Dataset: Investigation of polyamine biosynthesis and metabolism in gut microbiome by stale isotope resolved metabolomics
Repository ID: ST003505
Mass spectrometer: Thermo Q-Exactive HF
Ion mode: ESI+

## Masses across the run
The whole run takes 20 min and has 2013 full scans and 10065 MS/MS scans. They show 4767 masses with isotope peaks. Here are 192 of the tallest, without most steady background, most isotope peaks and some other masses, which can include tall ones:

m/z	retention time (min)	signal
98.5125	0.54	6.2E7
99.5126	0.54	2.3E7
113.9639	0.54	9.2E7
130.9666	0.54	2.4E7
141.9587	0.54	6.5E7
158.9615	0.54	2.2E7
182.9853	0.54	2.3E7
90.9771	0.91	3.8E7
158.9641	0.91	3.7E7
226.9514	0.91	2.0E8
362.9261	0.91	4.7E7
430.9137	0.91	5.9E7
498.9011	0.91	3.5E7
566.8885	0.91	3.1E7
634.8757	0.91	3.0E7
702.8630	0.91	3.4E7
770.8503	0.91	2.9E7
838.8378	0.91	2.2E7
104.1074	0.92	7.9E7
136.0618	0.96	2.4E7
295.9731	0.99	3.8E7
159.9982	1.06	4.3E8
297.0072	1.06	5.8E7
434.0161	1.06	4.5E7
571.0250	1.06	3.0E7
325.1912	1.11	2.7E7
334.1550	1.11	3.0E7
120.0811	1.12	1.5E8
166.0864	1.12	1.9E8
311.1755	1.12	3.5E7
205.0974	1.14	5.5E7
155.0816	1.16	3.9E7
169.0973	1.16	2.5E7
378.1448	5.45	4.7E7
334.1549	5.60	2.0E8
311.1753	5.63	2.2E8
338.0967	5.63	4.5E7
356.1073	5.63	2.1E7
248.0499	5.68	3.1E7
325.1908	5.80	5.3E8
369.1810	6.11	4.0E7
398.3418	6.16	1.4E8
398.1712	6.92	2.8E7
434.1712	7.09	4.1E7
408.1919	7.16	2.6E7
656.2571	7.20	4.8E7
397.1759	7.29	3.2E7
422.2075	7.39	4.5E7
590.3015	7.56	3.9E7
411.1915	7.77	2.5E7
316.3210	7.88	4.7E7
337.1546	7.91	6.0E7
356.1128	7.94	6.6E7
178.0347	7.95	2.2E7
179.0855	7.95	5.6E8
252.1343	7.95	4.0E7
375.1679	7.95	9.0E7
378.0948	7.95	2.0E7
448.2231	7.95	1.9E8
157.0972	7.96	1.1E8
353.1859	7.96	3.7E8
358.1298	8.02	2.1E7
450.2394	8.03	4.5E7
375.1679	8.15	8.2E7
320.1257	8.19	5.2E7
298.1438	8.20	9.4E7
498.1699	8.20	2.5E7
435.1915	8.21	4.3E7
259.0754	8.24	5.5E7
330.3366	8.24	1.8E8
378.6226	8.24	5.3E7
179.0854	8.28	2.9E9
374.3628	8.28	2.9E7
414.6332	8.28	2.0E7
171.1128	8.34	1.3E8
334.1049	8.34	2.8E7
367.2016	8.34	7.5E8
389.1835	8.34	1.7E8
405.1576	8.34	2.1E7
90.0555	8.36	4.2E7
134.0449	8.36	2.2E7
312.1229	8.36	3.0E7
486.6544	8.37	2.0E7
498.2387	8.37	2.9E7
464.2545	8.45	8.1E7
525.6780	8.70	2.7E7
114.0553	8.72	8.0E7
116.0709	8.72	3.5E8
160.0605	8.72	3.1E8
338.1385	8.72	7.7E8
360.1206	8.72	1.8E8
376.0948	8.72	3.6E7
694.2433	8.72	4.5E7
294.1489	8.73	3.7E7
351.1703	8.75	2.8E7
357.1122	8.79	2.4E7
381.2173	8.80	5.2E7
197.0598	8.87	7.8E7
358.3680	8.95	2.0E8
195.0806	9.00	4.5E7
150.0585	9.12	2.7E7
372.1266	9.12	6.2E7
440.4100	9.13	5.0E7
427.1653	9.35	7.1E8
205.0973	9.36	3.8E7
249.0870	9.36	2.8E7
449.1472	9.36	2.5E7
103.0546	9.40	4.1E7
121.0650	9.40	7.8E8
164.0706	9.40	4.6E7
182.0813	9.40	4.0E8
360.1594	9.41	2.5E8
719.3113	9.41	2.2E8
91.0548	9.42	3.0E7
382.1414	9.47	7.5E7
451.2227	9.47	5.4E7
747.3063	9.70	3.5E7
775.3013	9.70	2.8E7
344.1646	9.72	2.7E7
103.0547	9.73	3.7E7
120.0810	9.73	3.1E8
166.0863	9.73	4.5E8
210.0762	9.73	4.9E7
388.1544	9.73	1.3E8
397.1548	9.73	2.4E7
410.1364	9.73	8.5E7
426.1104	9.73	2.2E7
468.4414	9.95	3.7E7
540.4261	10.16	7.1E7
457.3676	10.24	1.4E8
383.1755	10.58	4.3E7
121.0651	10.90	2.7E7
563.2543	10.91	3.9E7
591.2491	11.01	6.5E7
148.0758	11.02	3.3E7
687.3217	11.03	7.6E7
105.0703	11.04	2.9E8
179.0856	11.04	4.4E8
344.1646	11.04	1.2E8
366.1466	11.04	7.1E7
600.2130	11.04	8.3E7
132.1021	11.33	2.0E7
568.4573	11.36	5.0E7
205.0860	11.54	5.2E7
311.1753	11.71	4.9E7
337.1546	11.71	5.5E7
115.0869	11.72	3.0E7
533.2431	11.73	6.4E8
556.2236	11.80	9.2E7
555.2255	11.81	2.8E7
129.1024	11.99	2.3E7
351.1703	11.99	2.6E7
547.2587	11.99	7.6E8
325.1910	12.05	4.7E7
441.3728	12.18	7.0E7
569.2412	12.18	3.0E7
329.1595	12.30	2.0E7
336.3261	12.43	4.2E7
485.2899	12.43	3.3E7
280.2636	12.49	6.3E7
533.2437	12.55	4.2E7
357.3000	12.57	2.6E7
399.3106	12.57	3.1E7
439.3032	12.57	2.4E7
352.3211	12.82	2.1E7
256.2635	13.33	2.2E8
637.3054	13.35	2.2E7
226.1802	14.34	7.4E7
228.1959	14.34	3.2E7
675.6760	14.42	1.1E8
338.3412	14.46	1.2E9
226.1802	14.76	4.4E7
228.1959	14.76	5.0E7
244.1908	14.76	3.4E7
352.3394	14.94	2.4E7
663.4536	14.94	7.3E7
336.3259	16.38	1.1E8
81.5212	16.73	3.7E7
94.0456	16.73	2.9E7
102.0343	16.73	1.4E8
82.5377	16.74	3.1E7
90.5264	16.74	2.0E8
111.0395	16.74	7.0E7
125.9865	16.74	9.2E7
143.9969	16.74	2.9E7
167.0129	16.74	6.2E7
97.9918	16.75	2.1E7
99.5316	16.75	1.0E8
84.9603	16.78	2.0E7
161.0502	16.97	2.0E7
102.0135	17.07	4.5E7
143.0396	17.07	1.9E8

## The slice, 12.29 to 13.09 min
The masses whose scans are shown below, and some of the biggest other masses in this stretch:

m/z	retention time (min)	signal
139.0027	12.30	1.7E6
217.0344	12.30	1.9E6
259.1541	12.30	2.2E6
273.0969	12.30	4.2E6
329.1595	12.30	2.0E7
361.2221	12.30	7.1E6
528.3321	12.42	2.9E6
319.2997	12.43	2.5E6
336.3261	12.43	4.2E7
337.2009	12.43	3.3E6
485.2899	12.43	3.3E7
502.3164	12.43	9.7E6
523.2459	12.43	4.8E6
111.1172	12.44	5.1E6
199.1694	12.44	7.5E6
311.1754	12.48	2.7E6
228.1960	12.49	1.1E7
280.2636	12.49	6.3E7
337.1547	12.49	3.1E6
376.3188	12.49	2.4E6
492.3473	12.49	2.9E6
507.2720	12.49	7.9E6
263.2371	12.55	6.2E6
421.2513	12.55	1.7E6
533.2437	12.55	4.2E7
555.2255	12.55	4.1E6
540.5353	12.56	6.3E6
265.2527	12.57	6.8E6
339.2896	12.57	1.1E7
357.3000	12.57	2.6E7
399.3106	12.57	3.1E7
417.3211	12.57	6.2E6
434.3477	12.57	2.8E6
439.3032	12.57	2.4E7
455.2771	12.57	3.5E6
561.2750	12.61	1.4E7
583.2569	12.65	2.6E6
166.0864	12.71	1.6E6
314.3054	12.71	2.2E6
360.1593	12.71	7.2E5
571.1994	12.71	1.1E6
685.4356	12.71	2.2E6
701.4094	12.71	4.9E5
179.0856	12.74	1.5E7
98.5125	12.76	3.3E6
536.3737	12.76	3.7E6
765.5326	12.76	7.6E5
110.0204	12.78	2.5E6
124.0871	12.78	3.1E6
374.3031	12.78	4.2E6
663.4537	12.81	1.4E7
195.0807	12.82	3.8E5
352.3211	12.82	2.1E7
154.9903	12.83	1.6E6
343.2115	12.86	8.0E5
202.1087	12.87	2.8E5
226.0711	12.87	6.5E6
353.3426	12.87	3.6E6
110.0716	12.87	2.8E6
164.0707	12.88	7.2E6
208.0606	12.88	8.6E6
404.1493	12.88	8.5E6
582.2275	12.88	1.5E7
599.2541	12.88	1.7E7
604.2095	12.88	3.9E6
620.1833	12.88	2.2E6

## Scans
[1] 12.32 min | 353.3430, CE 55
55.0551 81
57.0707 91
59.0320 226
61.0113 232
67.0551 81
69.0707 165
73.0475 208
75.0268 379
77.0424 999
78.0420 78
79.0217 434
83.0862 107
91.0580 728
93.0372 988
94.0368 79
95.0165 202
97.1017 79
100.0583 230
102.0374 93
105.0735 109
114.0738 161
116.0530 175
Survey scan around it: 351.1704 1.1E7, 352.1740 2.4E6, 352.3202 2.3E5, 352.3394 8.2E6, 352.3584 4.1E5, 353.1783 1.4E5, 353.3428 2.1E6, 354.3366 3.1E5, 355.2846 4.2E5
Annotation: Low-mass fragments fit 97.1017 C7H13+, 83.0862 C6H11+, 69.0707 C5H9+. Formula: undetermined. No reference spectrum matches.

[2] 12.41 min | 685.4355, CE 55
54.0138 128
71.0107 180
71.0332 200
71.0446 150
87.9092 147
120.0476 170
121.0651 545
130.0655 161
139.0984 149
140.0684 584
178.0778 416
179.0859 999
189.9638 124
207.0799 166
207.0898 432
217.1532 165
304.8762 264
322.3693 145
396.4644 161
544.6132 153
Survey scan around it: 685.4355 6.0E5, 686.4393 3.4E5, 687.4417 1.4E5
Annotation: Ion formula probably C42H63NaO4P+. Another ion of the same compound would help confirm this.

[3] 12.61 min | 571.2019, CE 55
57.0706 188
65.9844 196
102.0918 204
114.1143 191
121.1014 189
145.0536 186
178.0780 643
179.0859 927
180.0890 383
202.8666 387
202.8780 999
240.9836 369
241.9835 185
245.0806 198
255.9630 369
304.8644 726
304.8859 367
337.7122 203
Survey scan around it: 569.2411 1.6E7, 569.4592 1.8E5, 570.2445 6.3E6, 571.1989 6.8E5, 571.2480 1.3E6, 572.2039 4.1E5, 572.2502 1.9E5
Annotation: Low-mass fragments fit 121.1014 C9H13+, 102.0918 C5H12NO+. Formula: undetermined. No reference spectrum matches. The spectrum may be mixed.

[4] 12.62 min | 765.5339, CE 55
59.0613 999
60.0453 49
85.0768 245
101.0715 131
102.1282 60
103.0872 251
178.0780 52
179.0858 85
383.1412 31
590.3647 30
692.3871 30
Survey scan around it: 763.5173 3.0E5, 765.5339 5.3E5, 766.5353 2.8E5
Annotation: Low-mass fragments fit 103.0872 C4H11N2O+, 102.1282 C6H16N+, 101.0715 C4H9N2O+, 85.0768 C4H9N2+. Formula: undetermined. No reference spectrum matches.

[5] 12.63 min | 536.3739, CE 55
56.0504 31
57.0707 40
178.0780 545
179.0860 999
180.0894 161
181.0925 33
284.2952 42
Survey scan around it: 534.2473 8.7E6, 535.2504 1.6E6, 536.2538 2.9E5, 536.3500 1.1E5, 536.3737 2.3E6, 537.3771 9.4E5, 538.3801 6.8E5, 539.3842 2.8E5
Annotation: Ranked ion formulas (unconfirmed): C34H50NO4+ 0.75. Assuming C34H50NO4+: assigned product ions: 284.2952 C18H38NO+, 179.0860 C14H11+, 57.0707 C4H9+. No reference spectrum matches.

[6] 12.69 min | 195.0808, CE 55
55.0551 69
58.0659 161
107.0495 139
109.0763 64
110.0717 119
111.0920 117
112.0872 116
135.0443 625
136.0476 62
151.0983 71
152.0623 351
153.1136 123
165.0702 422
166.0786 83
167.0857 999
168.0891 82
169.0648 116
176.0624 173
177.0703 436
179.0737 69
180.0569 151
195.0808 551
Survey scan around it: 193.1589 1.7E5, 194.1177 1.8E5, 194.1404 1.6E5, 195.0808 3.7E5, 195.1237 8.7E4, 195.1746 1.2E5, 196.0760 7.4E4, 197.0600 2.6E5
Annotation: Composition C14H11O+; not identified further. Confidence 1.00.
Peaks: 195.0808 C14H11O+ precursor; 180.0569 C13H8O+•; 177.0703 C14H9+ loss of H2O; 176.0624 C14H8+•; 169.0648 C12H9O+ loss of C2H2; 167.0857 C13H11+ loss of CO; 165.0702 C13H9+ loss of CH2O; 152.0623 C12H8+•; 107.0495 C7H7O+ loss of C7H4

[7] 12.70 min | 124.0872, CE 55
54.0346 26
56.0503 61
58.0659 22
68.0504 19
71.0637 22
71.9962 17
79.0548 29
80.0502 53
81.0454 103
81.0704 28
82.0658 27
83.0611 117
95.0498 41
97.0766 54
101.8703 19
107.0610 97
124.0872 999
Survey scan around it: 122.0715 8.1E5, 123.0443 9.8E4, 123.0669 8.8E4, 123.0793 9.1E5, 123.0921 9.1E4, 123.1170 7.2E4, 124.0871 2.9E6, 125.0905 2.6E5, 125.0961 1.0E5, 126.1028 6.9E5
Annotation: Composition C6H10N3+; not identified further. Confidence 1.00.
Peaks: 124.0872 C6H10N3+ precursor; 107.0610 C6H7N2+ loss of NH3; 97.0766 C5H9N2+ loss of HCN; 83.0611 C4H7N2+ loss of C2H3N; 82.0658 C5H8N+ loss of CH2N2; 81.0454 C4H5N2+ loss of C2H5N; 80.0502 C5H6N+ loss of CH4N2; 68.0504 C4H6N+ loss of C2H4N2; 58.0659 C3H8N+ loss of C3H2N2; 56.0503 C3H6N+ loss of C3H4N2; 54.0346 C3H4N+ loss of C3H6N2

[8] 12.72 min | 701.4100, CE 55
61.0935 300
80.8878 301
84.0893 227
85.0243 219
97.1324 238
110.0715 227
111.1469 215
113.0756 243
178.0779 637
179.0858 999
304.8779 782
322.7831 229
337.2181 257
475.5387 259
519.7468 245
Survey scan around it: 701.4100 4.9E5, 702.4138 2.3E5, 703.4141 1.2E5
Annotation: Ion formula probably C42H63KO4P+. Another ion of the same compound would help confirm this. Some main peaks are unassigned, so the spectrum may be mixed.

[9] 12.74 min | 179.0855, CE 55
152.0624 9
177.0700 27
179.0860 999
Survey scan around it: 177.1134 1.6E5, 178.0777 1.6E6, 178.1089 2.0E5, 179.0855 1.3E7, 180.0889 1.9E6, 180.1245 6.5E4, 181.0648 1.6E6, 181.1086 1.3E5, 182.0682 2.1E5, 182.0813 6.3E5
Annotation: Composition C14H11+; not identified further. May be an in-source fragment.

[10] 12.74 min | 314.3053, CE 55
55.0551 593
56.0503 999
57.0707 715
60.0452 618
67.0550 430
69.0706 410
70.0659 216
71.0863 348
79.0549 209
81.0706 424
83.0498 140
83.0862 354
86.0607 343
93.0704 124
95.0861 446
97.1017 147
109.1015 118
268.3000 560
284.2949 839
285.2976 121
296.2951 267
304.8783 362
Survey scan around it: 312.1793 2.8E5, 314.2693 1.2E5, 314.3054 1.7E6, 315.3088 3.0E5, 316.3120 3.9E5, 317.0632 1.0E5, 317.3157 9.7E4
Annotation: Composition C19H40NO2+; not identified further. Confidence 1.00.
Peaks: 296.2951 C19H38NO+ loss of H2O; 268.3000 C18H38N+ loss of CH2O2; 109.1015 C8H13+; 97.1017 C7H13+; 95.0861 C7H11+; 93.0704 C7H9+; 86.0607 C4H8NO+; 83.0862 C6H11+; 83.0498 C5H7O+; 81.0706 C6H9+; 79.0549 C6H7+; 71.0863 C5H11+; 70.0659 C4H8N+; 69.0706 C5H9+; 67.0550 C5H7+; 60.0452 C2H6NO+; 57.0707 C4H9+; 56.0503 C3H6N+; 55.0551 C4H7+

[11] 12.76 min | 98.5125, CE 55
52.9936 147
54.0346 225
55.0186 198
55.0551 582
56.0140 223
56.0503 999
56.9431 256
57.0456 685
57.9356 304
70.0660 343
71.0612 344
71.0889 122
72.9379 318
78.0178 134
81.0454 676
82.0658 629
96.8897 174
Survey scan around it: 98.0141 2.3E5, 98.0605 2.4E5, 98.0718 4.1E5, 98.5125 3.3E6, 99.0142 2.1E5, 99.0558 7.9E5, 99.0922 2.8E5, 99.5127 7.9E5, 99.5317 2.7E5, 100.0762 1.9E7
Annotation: Formula: undetermined. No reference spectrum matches.

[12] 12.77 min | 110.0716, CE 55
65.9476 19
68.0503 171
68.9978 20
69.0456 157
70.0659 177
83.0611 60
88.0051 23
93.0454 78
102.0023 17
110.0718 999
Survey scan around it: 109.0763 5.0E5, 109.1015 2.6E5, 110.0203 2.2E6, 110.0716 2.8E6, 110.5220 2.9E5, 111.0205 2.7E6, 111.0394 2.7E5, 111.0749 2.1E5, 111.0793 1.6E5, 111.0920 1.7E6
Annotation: Composition C5H8N3+; not identified further. Confidence 1.00.
Peaks: 110.0718 C5H8N3+ precursor; 93.0454 C5H5N2+ loss of NH3; 83.0611 C4H7N2+ loss of HCN; 70.0659 C4H8N+ loss of CN2; 69.0456 C3H5N2+ loss of C2H3N; 68.0503 C4H6N+ loss of CH2N2

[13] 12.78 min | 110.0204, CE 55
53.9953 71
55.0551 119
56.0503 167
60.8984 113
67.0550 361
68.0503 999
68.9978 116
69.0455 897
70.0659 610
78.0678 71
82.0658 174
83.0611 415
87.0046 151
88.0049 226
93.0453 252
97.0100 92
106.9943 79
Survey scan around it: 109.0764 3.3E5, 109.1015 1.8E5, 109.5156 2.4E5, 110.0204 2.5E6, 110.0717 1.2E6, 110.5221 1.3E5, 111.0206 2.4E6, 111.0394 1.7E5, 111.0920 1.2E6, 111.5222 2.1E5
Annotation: Formula: undetermined. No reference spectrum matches.

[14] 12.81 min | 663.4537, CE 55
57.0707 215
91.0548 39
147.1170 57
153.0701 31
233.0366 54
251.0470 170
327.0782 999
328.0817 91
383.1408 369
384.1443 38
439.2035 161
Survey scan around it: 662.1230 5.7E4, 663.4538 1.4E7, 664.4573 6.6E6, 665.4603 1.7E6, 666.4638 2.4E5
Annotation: Ion C42H64O4P+, likely [M+H]+ of C42H63O4P; structure open.

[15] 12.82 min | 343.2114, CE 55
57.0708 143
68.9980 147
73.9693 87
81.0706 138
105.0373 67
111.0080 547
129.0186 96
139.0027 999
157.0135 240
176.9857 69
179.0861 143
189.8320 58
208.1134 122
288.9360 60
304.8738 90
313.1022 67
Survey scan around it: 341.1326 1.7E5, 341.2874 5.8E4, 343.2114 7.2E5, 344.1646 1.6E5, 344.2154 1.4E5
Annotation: Ion C18H31O6+, likely [M+H]+ of C18H30O6; structure open. This scan alone may not settle the call. Confidence 0.82.
Peaks: 179.0861 C14H11+; 157.0135 C6H5O5+ loss of C12H26O; 129.0186 C5H5O4+; 111.0080 C5H3O3+; 81.0706 C6H9+; 68.9980 C3HO2+; 57.0708 C4H9+

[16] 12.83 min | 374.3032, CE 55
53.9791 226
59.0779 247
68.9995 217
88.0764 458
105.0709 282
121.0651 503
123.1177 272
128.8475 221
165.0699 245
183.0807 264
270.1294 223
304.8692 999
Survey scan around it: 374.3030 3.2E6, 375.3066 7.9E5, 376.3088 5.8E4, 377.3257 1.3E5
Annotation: Ion formula probably C22H41NNaO2+. Another ion of the same compound would help confirm this. Some main peaks are unassigned, so the spectrum may be mixed.

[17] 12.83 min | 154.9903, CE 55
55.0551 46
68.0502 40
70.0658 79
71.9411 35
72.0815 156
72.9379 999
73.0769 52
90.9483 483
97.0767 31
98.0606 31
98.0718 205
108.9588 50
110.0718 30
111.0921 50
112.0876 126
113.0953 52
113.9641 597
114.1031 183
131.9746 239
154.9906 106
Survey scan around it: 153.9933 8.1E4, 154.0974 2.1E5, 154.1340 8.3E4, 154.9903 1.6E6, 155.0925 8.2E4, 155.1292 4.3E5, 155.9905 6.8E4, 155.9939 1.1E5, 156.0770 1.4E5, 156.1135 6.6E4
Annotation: Formula: undetermined. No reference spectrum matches.

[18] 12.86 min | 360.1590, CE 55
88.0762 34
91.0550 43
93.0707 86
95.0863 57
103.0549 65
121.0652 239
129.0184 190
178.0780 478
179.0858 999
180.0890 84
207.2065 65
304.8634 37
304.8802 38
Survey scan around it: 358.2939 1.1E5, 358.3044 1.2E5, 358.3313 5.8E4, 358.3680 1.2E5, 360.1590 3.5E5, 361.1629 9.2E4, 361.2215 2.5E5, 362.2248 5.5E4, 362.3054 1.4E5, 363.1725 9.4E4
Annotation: Composition C23H22NO3+; not identified further. Confidence 0.96.
Peaks: 179.0858 C14H11+ loss of C9H11NO3; 178.0780 C14H10+•; 121.0652 C8H9O+; 103.0549 C8H7+; 95.0863 C7H11+; 93.0707 C7H9+; 91.0550 C7H7+

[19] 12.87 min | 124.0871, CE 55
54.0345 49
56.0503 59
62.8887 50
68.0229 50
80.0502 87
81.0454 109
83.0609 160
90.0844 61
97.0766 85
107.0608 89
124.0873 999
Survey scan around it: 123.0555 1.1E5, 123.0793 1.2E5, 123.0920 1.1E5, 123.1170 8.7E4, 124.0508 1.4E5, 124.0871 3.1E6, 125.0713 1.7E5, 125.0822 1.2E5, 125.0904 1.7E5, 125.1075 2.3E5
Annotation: Composition C6H10N3+; not identified further. Confidence 1.00.
Peaks: 124.0873 C6H10N3+ precursor; 107.0608 C6H7N2+ loss of NH3; 97.0766 C5H9N2+ loss of HCN; 83.0609 C4H7N2+ loss of C2H3N; 81.0454 C4H5N2+ loss of C2H5N; 80.0502 C5H6N+ loss of CH4N2; 56.0503 C3H6N+ loss of C3H4N2; 54.0345 C3H4N+ loss of C3H6N2

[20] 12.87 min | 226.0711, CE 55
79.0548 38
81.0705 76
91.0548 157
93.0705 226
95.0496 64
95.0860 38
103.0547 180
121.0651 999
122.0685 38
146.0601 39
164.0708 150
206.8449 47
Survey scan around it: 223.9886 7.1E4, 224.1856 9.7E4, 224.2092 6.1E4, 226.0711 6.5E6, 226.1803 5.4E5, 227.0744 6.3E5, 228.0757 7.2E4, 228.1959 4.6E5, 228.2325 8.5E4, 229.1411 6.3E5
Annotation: Ion C10H12NO5+, likely [M+H]+ of C10H11NO5; structure open. Confidence 0.74.
Peaks: 164.0708 C9H10NO2+ loss of CH2O3; 121.0651 C8H9O+ loss of C2H3NO4; 103.0547 C8H7+ loss of C2H5NO5; 95.0496 C6H7O+ loss of C4H5NO4; 93.0705 C7H9+ loss of C3H3NO5; 91.0548 C7H7+ loss of C3H5NO5; 81.0705 C6H9+ loss of C4H3NO5
Candidates for C10H11NO5 [M+H]+, with the chance of each: carboxy-[2-(4-hydroxyphenyl)ethyl]carbamic acid, O=C(O)N(CCc1ccc(O)cc1)C(=O)O 0.13; something else 0.87

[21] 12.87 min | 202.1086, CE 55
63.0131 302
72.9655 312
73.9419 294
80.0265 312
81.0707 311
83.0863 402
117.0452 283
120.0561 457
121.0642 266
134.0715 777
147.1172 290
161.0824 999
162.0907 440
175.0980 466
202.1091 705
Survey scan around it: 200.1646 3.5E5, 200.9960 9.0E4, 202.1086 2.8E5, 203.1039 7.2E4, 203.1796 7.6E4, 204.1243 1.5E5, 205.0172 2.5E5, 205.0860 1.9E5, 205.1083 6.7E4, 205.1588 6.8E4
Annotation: Composition C10H12N5+; not identified further. Confidence 0.94.
Peaks: 202.1091 C10H12N5+ precursor; 175.0980 C9H11N4+ loss of HCN; 162.0907 C8H10N4+•; 161.0824 C8H9N4+ loss of C2H3N; 134.0715 C7H8N3+ loss of C3H4N2; 121.0642 C6H7N3+•; 120.0561 C6H6N3+ loss of C4H6N2; 117.0452 C7H5N2+ loss of C3H7N3; 81.0707 C6H9+ loss of C4H3N5

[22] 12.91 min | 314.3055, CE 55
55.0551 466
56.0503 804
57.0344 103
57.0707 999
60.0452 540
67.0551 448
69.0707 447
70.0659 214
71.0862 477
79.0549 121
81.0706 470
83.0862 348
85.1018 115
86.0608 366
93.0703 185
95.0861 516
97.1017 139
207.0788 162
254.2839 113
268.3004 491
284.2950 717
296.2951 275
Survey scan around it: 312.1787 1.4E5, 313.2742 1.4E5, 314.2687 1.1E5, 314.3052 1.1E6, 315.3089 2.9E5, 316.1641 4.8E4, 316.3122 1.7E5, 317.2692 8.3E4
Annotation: Composition C19H40NO2+; not identified further. Confidence 1.00.
Peaks: 296.2951 C19H38NO+ loss of H2O; 284.2950 C18H38NO+ loss of CH2O; 268.3004 C18H38N+ loss of CH2O2; 97.1017 C7H13+; 95.0861 C7H11+; 93.0703 C7H9+; 86.0608 C4H8NO+; 85.1018 C6H13+; 83.0862 C6H11+; 81.0706 C6H9+; 79.0549 C6H7+; 71.0862 C5H11+; 70.0659 C4H8N+; 69.0707 C5H9+; 67.0551 C5H7+; 60.0452 C2H6NO+; 57.0707 C4H9+; 57.0344 C3H5O+; 56.0503 C3H6N+; 55.0551 C4H7+

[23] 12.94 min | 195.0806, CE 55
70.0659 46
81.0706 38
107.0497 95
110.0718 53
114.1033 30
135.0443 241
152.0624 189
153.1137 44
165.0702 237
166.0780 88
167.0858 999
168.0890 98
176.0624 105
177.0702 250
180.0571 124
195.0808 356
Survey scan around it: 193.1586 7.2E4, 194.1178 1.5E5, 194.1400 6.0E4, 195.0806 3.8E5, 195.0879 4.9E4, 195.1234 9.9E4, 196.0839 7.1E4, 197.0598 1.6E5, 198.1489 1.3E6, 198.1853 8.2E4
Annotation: Composition C14H11O+; not identified further. Confidence 1.00.
Peaks: 195.0808 C14H11O+ precursor; 180.0571 C13H8O+•; 177.0702 C14H9+ loss of H2O; 176.0624 C14H8+•; 167.0858 C13H11+ loss of CO; 165.0702 C13H9+ loss of CH2O; 152.0624 C12H8+•; 107.0497 C7H7O+ loss of C7H4

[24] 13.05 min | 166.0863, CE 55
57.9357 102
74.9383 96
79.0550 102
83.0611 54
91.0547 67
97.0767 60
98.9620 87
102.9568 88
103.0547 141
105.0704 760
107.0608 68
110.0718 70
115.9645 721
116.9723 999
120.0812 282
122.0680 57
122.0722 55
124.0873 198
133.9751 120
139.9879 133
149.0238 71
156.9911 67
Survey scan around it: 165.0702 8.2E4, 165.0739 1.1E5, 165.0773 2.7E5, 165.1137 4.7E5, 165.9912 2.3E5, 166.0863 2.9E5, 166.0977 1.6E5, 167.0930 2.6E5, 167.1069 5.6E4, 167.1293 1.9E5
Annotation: Ion C9H12NO2+, likely [M+H]+ of C9H11NO2; structure open. Some main peaks are unassigned, so the spectrum may be mixed. The spectrum may be mixed.

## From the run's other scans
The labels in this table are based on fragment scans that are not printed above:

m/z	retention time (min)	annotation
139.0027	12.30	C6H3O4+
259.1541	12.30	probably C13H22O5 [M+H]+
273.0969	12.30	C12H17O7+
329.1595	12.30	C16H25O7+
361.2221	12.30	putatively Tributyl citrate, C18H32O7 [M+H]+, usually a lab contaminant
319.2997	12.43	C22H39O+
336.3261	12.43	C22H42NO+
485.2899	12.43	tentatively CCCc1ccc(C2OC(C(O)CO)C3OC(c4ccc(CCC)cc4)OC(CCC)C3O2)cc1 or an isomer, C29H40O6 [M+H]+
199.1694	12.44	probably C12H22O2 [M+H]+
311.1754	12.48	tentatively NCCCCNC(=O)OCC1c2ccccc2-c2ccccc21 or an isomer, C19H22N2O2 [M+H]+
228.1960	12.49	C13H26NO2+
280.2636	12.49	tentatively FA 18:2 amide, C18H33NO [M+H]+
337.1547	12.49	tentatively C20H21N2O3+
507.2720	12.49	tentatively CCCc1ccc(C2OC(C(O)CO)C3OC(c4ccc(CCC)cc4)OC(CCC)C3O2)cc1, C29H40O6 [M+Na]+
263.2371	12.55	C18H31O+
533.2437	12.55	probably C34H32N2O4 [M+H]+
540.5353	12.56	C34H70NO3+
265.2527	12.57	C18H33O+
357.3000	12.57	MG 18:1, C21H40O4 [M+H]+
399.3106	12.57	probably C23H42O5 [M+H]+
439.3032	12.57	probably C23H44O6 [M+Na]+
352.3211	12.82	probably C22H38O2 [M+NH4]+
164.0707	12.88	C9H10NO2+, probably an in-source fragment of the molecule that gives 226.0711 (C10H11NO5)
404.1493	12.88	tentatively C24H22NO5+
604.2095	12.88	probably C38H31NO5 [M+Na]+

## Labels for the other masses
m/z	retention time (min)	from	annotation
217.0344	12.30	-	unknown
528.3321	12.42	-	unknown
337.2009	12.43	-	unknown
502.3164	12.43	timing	probably [M+NH4]+ of the molecule that gives 485.2899 (C29H40O6)
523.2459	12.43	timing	probably [M+K]+ of the molecule that gives 485.2899 (C29H40O6)
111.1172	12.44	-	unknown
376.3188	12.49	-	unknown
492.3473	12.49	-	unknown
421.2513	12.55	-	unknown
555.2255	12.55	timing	probably [M+Na]+ of the molecule that gives 533.2437 (C34H32N2O4)
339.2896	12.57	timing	probably [M+H-H2O]+ of the molecule that gives 357.3000 (MG 18:1)
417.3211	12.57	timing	probably [M+H]+ of the molecule that gives 439.3032 (C23H44O6)
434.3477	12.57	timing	probably [M+NH4]+ of the molecule that gives 439.3032 (C23H44O6)
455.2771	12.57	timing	probably [M+K]+ of the molecule that gives 439.3032 (C23H44O6)
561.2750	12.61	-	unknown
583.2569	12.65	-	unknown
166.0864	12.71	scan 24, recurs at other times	probably C9H11NO2 [M+H]+ (the spectrum may be mixed) (perhaps background, or a peak's tail)
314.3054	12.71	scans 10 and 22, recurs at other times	C19H40NO2+ (perhaps background, or a peak's tail)
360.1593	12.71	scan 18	C23H22NO3+
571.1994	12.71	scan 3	unknown
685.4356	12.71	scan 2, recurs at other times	tentatively C42H63NaO4P+ (perhaps background, or a peak's tail)
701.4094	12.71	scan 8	tentatively C42H63KO4P+ (the spectrum may be mixed)
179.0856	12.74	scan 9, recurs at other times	probably C14H11+ (perhaps background, or a peak's tail)
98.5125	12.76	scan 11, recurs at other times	unknown (perhaps background, or a peak's tail)
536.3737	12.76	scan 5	unknown
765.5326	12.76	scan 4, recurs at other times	unknown (perhaps background, or a peak's tail)
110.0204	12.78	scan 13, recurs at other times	unknown (perhaps background, or a peak's tail)
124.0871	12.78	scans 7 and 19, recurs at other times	C6H10N3+ (perhaps background, or a peak's tail)
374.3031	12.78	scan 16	tentatively C22H41NNaO2+ (the spectrum may be mixed)
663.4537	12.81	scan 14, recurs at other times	probably C42H63O4P [M+H]+ (perhaps background, or a peak's tail)
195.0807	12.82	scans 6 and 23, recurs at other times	C14H11O+ (perhaps background, or a peak's tail)
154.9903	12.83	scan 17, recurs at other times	unknown (perhaps background, or a peak's tail)
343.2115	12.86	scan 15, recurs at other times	probably C18H30O6 [M+H]+ (perhaps background, or a peak's tail)
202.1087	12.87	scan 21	C10H12N5+
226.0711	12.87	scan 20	probably C10H11NO5 [M+H]+
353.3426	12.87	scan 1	unknown
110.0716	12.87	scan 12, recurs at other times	C5H8N3+ (perhaps background, or a peak's tail)
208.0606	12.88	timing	probably [M+H-H2O]+ of the molecule that gives 226.0711 (C10H11NO5)
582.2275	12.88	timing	probably [M+H]+ of the molecule that gives 604.2095 (C38H31NO5)
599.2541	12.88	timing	probably [M+NH4]+ of the molecule that gives 604.2095 (C38H31NO5)
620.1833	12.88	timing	probably [M+K]+ of the molecule that gives 604.2095 (C38H31NO5)

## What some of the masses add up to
- At 12.43 min, 3 masses probably come from one molecule, tentatively CCCc1ccc(C2OC(C(O)CO)C3OC(c4ccc(CCC)cc4)OC(CCC)C3O2)cc1 or an isomer (C29H40O6): 485.2899 [M+H]+, 502.3164 [M+NH4]+ and 523.2459 [M+K]+.
- At 12.55 min, 2 masses probably come from one molecule, C34H32N2O4: 533.2437 [M+H]+ and 555.2255 [M+Na]+.
- At 12.57 min, 2 masses probably come from one molecule, MG 18:1 (C21H40O4): 357.3000 [M+H]+ and 339.2896 [M+H-H2O]+.
- At 12.57 min, 4 masses probably come from one molecule, C23H44O6: 439.3032 [M+Na]+, 417.3211 [M+H]+, 434.3477 [M+NH4]+ and 455.2771 [M+K]+.
- At 12.87 min, 3 masses probably come from one molecule, C10H11NO5: 226.0711 [M+H]+, 208.0606 [M+H-H2O]+ and 164.0707 fragment.
- At 12.88 min, 4 masses probably come from one molecule, C38H31NO5: 604.2095 [M+Na]+, 582.2275 [M+H]+, 599.2541 [M+NH4]+ and 620.1833 [M+K]+.